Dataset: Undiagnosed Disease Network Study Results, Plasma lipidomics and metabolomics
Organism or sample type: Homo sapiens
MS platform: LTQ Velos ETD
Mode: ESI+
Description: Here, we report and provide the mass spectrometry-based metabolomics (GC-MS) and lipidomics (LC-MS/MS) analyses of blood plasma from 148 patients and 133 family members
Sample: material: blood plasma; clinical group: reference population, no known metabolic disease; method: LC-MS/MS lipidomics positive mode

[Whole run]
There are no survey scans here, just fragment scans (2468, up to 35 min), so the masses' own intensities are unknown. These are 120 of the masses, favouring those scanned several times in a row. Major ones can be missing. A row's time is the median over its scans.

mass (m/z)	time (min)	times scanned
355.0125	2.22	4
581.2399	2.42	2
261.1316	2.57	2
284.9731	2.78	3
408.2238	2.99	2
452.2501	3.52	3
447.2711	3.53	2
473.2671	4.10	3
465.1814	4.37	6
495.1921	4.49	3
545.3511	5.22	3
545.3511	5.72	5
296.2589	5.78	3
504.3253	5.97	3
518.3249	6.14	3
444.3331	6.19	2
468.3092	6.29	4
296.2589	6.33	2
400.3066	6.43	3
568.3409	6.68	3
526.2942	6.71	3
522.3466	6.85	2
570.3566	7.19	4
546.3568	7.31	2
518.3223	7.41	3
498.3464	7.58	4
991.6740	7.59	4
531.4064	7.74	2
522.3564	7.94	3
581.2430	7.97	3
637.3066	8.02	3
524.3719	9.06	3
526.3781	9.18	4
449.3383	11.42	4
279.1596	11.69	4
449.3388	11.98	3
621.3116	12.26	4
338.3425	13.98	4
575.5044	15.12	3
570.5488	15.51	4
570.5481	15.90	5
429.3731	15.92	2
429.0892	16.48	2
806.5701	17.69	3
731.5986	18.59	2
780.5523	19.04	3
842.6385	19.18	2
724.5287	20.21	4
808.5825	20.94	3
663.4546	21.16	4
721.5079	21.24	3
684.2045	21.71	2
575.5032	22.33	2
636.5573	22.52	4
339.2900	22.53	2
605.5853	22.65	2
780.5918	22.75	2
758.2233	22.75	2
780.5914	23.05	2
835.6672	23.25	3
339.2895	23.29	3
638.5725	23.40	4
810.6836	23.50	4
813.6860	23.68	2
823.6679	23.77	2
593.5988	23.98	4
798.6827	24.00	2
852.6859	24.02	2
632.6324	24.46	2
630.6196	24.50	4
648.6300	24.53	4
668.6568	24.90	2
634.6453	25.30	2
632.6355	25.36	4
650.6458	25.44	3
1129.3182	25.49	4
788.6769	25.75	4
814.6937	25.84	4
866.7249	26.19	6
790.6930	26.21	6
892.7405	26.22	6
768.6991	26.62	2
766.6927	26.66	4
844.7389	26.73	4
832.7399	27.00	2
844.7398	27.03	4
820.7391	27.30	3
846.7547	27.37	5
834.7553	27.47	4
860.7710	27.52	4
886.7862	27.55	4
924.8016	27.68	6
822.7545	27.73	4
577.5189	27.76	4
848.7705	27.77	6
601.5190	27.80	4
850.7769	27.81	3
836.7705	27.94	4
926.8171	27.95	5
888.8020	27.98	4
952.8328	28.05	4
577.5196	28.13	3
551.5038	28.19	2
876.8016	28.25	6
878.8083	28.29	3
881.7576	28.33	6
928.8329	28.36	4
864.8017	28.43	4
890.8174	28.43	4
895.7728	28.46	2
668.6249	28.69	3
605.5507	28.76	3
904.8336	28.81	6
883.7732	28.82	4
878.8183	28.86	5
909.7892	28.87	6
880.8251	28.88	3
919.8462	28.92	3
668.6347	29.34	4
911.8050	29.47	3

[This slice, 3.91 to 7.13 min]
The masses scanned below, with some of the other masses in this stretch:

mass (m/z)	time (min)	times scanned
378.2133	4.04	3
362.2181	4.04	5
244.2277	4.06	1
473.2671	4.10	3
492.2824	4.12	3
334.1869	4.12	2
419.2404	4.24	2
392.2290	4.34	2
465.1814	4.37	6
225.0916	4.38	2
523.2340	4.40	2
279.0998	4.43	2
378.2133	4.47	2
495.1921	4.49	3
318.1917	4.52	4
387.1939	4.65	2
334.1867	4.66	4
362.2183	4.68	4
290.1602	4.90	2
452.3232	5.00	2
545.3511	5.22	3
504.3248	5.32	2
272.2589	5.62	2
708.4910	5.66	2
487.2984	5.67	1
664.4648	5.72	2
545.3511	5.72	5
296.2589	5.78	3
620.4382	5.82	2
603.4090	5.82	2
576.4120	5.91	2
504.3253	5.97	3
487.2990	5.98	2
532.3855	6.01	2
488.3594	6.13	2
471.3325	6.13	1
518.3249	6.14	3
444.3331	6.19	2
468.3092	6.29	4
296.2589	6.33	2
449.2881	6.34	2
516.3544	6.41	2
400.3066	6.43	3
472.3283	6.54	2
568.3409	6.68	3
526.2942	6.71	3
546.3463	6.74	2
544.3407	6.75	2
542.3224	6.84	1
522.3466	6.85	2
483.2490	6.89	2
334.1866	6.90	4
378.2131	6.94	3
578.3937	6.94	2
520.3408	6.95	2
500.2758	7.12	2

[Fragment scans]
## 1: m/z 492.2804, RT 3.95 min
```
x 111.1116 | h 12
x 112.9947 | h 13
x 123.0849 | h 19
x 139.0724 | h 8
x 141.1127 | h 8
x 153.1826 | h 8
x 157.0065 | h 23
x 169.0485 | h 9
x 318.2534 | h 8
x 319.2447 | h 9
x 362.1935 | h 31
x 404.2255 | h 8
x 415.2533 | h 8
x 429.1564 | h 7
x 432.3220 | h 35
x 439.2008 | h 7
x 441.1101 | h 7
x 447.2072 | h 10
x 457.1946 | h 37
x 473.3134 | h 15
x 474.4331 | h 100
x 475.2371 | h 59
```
Ion formula C23H42NO10+; adduct and structure open. This scan alone may not settle the call.

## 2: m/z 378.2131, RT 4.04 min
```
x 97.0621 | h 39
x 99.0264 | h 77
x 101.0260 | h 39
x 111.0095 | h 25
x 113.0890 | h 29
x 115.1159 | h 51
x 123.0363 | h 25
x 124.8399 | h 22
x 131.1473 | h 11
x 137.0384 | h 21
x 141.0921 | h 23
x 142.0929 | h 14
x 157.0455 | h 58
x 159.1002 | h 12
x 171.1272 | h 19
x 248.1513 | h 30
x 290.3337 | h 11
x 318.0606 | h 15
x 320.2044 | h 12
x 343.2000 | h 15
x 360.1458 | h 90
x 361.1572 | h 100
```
Ion formula probably C17H32NO8+. This scan alone may not settle the call. Some main peaks are unassigned, so the spectrum may be mixed.

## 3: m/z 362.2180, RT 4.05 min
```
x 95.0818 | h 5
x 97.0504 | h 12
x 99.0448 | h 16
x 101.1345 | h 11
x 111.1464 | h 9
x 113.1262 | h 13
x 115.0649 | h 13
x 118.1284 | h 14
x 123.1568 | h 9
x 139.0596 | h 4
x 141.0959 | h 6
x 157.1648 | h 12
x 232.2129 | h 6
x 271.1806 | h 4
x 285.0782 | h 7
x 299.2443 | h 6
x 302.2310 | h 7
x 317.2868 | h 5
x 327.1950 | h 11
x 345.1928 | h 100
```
C17H32NO7+; most likely C17H28O7 as [M+NH4]+. No structure assigned. This scan alone may not settle the call. Confidence 0.75.
Annotated peaks:
  99.0448: C5H7O2+
  139.0596: C4H11O5+
  345.1928: C17H29O7+ (loss of NH3)

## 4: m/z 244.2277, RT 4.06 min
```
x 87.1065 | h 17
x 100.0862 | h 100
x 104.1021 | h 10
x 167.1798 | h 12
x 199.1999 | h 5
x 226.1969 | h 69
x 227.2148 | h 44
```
Ion formula probably C14H30NO2+. This scan alone may not settle the call.

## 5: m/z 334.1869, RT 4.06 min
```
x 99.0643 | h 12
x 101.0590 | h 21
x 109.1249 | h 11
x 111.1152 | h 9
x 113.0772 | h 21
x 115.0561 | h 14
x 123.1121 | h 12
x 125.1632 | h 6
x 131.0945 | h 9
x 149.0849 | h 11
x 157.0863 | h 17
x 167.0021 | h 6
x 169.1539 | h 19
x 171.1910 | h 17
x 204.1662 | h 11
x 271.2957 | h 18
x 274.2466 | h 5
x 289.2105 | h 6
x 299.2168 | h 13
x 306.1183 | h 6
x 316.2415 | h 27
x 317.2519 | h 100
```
Ion formula C15H28NO7+; adduct and structure open. This scan alone may not settle the call.

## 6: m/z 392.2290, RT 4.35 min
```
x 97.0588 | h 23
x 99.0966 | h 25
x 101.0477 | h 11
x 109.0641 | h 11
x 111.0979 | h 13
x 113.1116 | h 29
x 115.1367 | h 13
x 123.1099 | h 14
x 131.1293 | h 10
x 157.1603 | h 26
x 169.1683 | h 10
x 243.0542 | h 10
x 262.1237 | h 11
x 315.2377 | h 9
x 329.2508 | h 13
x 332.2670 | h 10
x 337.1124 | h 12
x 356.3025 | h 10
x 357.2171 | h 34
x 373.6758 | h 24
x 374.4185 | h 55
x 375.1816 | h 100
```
Ion formula probably C18H34NO8+. This scan alone may not settle the call. Some main peaks are unassigned, so the spectrum may be mixed.

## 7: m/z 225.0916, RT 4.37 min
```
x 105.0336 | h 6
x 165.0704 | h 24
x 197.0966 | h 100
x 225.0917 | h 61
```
[M+H-H2O]+ of C15H14O3; best candidate, uncertain: methyl 2-hydroxy-2,2-diphenylacetate, COC(=O)C(O)(c1ccccc1)c1ccccc1. Confidence 0.69.
Annotated peaks:
  105.0336: C7H5O+ (loss of C8H8O)
  165.0704: C13H9+ (loss of C2H4O2)
  197.0966: C14H13O+ (loss of CO)
  225.0917: precursor
Candidates for C15H14O3 [M+H-H2O]+, with the chance of each:
  methyl 2-hydroxy-2,2-diphenylacetate, COC(=O)C(O)(c1ccccc1)c1ccccc1: 69%
  not listed: 31%

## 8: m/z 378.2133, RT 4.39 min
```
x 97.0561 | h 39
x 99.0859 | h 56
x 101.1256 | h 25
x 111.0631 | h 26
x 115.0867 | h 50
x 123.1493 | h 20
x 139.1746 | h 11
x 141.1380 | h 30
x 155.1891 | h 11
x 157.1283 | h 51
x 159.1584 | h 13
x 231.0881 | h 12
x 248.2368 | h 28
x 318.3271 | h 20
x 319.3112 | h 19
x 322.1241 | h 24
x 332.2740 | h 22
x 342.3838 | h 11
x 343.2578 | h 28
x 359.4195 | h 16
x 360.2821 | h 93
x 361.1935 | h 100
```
Ion formula probably C17H32NO8+. This scan alone may not settle the call. Some main peaks are unassigned, so the spectrum may be mixed.

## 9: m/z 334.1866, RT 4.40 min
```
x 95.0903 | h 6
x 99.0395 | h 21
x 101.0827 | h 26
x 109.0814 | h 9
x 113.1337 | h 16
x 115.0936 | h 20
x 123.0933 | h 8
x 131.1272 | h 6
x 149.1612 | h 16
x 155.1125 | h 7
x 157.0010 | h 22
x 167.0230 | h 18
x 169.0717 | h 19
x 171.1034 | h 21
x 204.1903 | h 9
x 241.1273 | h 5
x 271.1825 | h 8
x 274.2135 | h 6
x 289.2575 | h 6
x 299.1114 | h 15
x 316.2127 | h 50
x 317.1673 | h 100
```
Ion formula C15H28NO7+; adduct and structure open. This scan alone may not settle the call.

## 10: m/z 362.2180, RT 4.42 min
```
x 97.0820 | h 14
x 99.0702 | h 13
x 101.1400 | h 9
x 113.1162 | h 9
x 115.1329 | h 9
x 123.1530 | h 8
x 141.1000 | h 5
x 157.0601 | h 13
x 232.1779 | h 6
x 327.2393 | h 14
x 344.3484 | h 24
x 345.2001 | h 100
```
Ion formula C17H32NO7+; adduct and structure open. This scan alone may not settle the call. Some main peaks are unassigned, so the spectrum may be mixed.

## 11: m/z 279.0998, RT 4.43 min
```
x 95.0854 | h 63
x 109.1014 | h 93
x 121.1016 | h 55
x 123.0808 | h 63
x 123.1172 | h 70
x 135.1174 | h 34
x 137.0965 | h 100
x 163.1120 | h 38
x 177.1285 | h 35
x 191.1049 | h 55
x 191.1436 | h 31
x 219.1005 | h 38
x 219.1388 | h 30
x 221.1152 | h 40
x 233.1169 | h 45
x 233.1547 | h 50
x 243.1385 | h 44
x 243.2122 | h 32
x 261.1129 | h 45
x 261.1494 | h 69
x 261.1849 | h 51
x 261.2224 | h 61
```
Candidate ion formulas, none certain: C11H20O6P+ 0.08. Small ions: 137.0965 C9H13O+, 135.1174 C10H15+, 123.1172 C9H15+, 123.0808 C8H11O+, 121.1016 C9H13+, 109.1014 C8H13+, 95.0854 C7H11+.

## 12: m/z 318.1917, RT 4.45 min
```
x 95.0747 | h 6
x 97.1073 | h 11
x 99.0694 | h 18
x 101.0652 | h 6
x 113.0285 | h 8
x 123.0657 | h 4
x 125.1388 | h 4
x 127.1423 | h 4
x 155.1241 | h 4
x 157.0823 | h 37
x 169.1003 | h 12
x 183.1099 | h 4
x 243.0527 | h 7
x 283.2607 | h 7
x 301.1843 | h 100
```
Ion formula C15H28NO6+; adduct and structure open. This scan alone may not settle the call. Some main peaks are unassigned, so the spectrum may be mixed.

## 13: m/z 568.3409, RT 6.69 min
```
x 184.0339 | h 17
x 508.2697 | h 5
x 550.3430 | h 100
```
Ion formula probably C30H51NO7P+. This scan alone may not settle the call. Some main peaks are unassigned, so the spectrum may be mixed.

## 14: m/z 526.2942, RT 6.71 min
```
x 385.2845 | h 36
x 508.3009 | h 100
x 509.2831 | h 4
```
Ion formula probably C30H36N7O2+. This scan alone may not settle the call. Some main peaks are unassigned, so the spectrum may be mixed.

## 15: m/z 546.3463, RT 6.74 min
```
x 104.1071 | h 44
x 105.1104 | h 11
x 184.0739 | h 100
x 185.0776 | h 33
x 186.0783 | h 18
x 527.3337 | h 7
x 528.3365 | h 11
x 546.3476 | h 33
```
Neutral losses: H2O to 528.3365. Small ions: 104.1071 C5H14NO+. Possible markers: 104.1071 (choline).

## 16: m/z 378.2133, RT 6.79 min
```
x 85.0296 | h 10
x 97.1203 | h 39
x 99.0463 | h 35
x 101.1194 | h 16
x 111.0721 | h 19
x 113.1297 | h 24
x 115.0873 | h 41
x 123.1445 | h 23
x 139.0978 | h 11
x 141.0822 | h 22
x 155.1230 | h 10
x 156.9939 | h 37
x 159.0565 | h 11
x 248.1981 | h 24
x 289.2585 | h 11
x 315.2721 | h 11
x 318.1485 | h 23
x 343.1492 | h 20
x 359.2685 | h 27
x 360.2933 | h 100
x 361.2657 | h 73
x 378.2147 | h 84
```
Small ions: 139.0978 C6H11N4+, 115.0873 C5H11N2O+.

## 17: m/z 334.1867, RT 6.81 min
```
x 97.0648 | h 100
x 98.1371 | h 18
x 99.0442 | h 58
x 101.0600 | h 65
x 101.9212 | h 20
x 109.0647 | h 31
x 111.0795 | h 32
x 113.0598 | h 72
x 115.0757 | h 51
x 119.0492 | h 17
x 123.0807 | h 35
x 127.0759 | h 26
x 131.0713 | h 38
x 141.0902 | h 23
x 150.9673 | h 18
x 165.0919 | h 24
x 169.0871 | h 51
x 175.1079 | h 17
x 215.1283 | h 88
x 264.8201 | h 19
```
C15H28NO7+; most likely C15H24O7 as [M+NH4]+. No structure assigned. This scan alone may not settle the call. Confidence 0.72.
Annotated peaks:
  97.0648: C6H9O+
  99.0442: C5H7O2+
  101.0600: C5H9O2+
  109.0647: C7H9O+
  113.0598: C6H9O2+
  115.0757: C6H11O2+
  119.0492: C8H7O+
  123.0807: C8H11O+
  127.0759: C7H11O2+
  131.0713: C6H11O3+
  165.0919: C10H13O2+
  169.0871: C9H13O3+ (loss of C6H15NO4)
  215.1283: C11H19O4+ (loss of C4H9NO3)

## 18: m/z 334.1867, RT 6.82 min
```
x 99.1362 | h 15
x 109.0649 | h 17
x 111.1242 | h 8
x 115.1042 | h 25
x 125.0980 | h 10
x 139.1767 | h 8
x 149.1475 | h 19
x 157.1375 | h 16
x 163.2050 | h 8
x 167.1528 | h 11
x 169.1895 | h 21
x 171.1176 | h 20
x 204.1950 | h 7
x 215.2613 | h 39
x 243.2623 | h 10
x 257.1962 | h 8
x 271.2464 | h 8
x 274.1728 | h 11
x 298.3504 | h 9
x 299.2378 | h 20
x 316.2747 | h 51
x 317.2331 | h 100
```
Ion formula C15H28NO7+; adduct and structure open. This scan alone may not settle the call.

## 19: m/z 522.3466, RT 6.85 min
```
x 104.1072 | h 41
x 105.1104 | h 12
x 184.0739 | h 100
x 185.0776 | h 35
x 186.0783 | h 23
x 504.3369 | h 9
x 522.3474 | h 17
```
A weak lead: LPC 18:2, C26H50NO7P, [M+H]+. What was isolated is the M+2 isotope of that ion. Confidence 0.67.

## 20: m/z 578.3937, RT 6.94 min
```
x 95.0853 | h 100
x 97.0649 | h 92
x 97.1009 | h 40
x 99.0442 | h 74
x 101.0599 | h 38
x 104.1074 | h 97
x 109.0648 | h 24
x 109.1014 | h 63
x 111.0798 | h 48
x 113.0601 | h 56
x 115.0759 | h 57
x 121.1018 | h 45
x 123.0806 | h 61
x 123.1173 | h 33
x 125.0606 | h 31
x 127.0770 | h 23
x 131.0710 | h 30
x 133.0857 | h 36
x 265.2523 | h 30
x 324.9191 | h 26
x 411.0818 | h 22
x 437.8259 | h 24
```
Small ions: 131.0710 C6H11O3+, 125.0606 C7H9O2+, 123.1173 C9H15+, 123.0806 C8H11O+, 121.1018 C9H13+, 115.0759 C6H11O2+, 113.0601 C6H9O2+, 109.1014 C8H13+, 104.1074 C5H14NO+, 101.0599 C5H9O2+, 99.0442 C5H7O2+, 97.1009 C7H13+, 97.0649 C6H9O+, 95.0853 C7H11+. Possible markers: 104.1074 (choline).

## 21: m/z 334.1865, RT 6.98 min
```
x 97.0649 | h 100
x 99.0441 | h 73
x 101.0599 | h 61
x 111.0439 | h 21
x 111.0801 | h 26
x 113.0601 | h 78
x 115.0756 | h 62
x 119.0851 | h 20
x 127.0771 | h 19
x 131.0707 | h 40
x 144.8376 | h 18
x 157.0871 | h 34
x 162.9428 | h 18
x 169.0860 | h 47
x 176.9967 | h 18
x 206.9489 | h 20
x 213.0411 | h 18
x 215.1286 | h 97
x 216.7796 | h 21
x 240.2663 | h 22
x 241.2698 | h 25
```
C15H28NO7+; most likely C15H24O7 as [M+NH4]+. No structure assigned. This scan alone may not settle the call. Confidence 0.75.
Annotated peaks:
  97.0649: C6H9O+
  99.0441: C5H7O2+
  101.0599: C5H9O2+
  111.0439: C6H7O2+
  111.0801: C7H11O+
  113.0601: C6H9O2+
  115.0756: C6H11O2+
  119.0851: C9H11+
  131.0707: C6H11O3+
  157.0871: C8H13O3+ (loss of C7H15NO4)
  169.0860: C9H13O3+ (loss of C6H15NO4)
  215.1286: C11H19O4+ (loss of C4H9NO3)

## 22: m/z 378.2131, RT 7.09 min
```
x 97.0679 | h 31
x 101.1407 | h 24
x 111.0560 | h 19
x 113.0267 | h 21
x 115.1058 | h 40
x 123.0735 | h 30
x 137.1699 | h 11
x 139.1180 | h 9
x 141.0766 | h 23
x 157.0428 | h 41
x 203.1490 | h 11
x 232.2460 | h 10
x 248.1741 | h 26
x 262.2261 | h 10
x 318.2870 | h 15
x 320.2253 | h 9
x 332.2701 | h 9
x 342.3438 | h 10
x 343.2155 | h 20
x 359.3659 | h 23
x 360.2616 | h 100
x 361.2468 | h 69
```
Ion formula probably C17H32NO8+. This scan alone may not settle the call. Some main peaks are unassigned, so the spectrum may be mixed.

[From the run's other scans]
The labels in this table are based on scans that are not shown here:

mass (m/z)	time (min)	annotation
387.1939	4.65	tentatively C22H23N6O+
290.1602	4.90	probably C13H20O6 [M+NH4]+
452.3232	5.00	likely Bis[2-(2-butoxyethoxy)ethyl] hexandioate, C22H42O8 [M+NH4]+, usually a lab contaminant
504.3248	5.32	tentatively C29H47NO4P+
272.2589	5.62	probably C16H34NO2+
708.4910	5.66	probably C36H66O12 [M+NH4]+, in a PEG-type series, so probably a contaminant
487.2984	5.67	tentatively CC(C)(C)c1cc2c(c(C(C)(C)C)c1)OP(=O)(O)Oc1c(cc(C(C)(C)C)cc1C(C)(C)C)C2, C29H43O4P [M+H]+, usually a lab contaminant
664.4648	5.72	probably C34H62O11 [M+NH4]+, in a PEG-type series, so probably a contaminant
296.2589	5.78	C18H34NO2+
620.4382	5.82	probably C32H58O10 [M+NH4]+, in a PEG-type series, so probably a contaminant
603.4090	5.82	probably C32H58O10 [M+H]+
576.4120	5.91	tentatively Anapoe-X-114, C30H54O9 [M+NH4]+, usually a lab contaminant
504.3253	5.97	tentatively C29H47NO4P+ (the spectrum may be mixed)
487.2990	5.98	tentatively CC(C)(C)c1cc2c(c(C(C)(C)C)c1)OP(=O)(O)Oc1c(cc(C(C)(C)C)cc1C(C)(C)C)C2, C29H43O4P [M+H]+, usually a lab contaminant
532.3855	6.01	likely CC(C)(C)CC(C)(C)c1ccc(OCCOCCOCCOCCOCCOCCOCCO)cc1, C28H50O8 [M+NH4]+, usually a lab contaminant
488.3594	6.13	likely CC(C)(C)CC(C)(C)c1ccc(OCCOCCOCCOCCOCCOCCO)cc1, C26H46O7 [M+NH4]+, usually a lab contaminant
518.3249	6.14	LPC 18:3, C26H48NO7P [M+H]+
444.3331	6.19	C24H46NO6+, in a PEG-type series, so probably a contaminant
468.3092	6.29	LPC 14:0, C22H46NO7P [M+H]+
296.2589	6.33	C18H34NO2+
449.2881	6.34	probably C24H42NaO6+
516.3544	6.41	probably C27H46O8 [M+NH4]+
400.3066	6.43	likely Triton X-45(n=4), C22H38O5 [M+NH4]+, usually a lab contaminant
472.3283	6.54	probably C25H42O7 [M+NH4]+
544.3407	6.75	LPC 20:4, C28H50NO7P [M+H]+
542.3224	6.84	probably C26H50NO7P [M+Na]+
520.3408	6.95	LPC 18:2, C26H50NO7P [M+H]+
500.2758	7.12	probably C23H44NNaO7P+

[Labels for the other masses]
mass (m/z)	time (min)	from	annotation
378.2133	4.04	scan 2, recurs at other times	tentatively C17H32NO8+ (the spectrum may be mixed) (perhaps background, or a peak's tail)
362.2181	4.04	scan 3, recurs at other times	probably C17H28O7 [M+NH4]+ (perhaps background, or a peak's tail)
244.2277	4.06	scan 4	tentatively C14H30NO2+
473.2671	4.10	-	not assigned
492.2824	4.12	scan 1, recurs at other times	probably C23H42NO10+ (perhaps background, or a peak's tail)
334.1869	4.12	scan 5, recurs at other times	probably C15H28NO7+ (perhaps background, or a peak's tail)
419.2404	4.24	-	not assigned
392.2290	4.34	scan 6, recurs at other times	tentatively C18H34NO8+ (the spectrum may be mixed) (perhaps background, or a peak's tail)
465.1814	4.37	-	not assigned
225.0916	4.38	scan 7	tentatively methyl 2-hydroxy-2,2-diphenylacetate, C15H14O3 [M+H-H2O]+
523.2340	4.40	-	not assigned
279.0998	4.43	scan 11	not assigned
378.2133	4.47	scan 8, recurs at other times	tentatively C17H32NO8+ (the spectrum may be mixed) (perhaps background, or a peak's tail)
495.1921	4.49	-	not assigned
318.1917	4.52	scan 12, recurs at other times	probably C15H28NO6+ (the spectrum may be mixed) (perhaps background, or a peak's tail)
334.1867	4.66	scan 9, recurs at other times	probably C15H28NO7+ (perhaps background, or a peak's tail)
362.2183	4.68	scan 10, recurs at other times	probably C17H32NO7+ (the spectrum may be mixed) (perhaps background, or a peak's tail)
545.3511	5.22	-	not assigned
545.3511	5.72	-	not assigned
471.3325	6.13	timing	probably [M+H]+ of the molecule that gives 488.3594 (C26H46O7), usually a lab contaminant
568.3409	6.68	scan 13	tentatively C30H51NO7P+ (the spectrum may be mixed)
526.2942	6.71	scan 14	tentatively C30H36N7O2+ (the spectrum may be mixed)
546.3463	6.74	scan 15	not assigned
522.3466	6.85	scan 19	perhaps an isotope peak of C26H51NO7P+
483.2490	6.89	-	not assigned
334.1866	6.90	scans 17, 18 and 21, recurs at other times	probably C15H24O7 [M+NH4]+ (perhaps background, or a peak's tail)
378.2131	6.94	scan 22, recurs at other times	tentatively C17H32NO8+ (the spectrum may be mixed) (perhaps background, or a peak's tail)
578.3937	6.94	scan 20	not assigned

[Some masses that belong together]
- At 6.13 min, 2 masses probably come from one molecule, likely CC(C)(C)CC(C)(C)c1ccc(OCCOCCOCCOCCOCCOCCO)cc1 (C26H46O7), usually a lab contaminant: 488.3594 [M+NH4]+ and 471.3325 [M+H]+.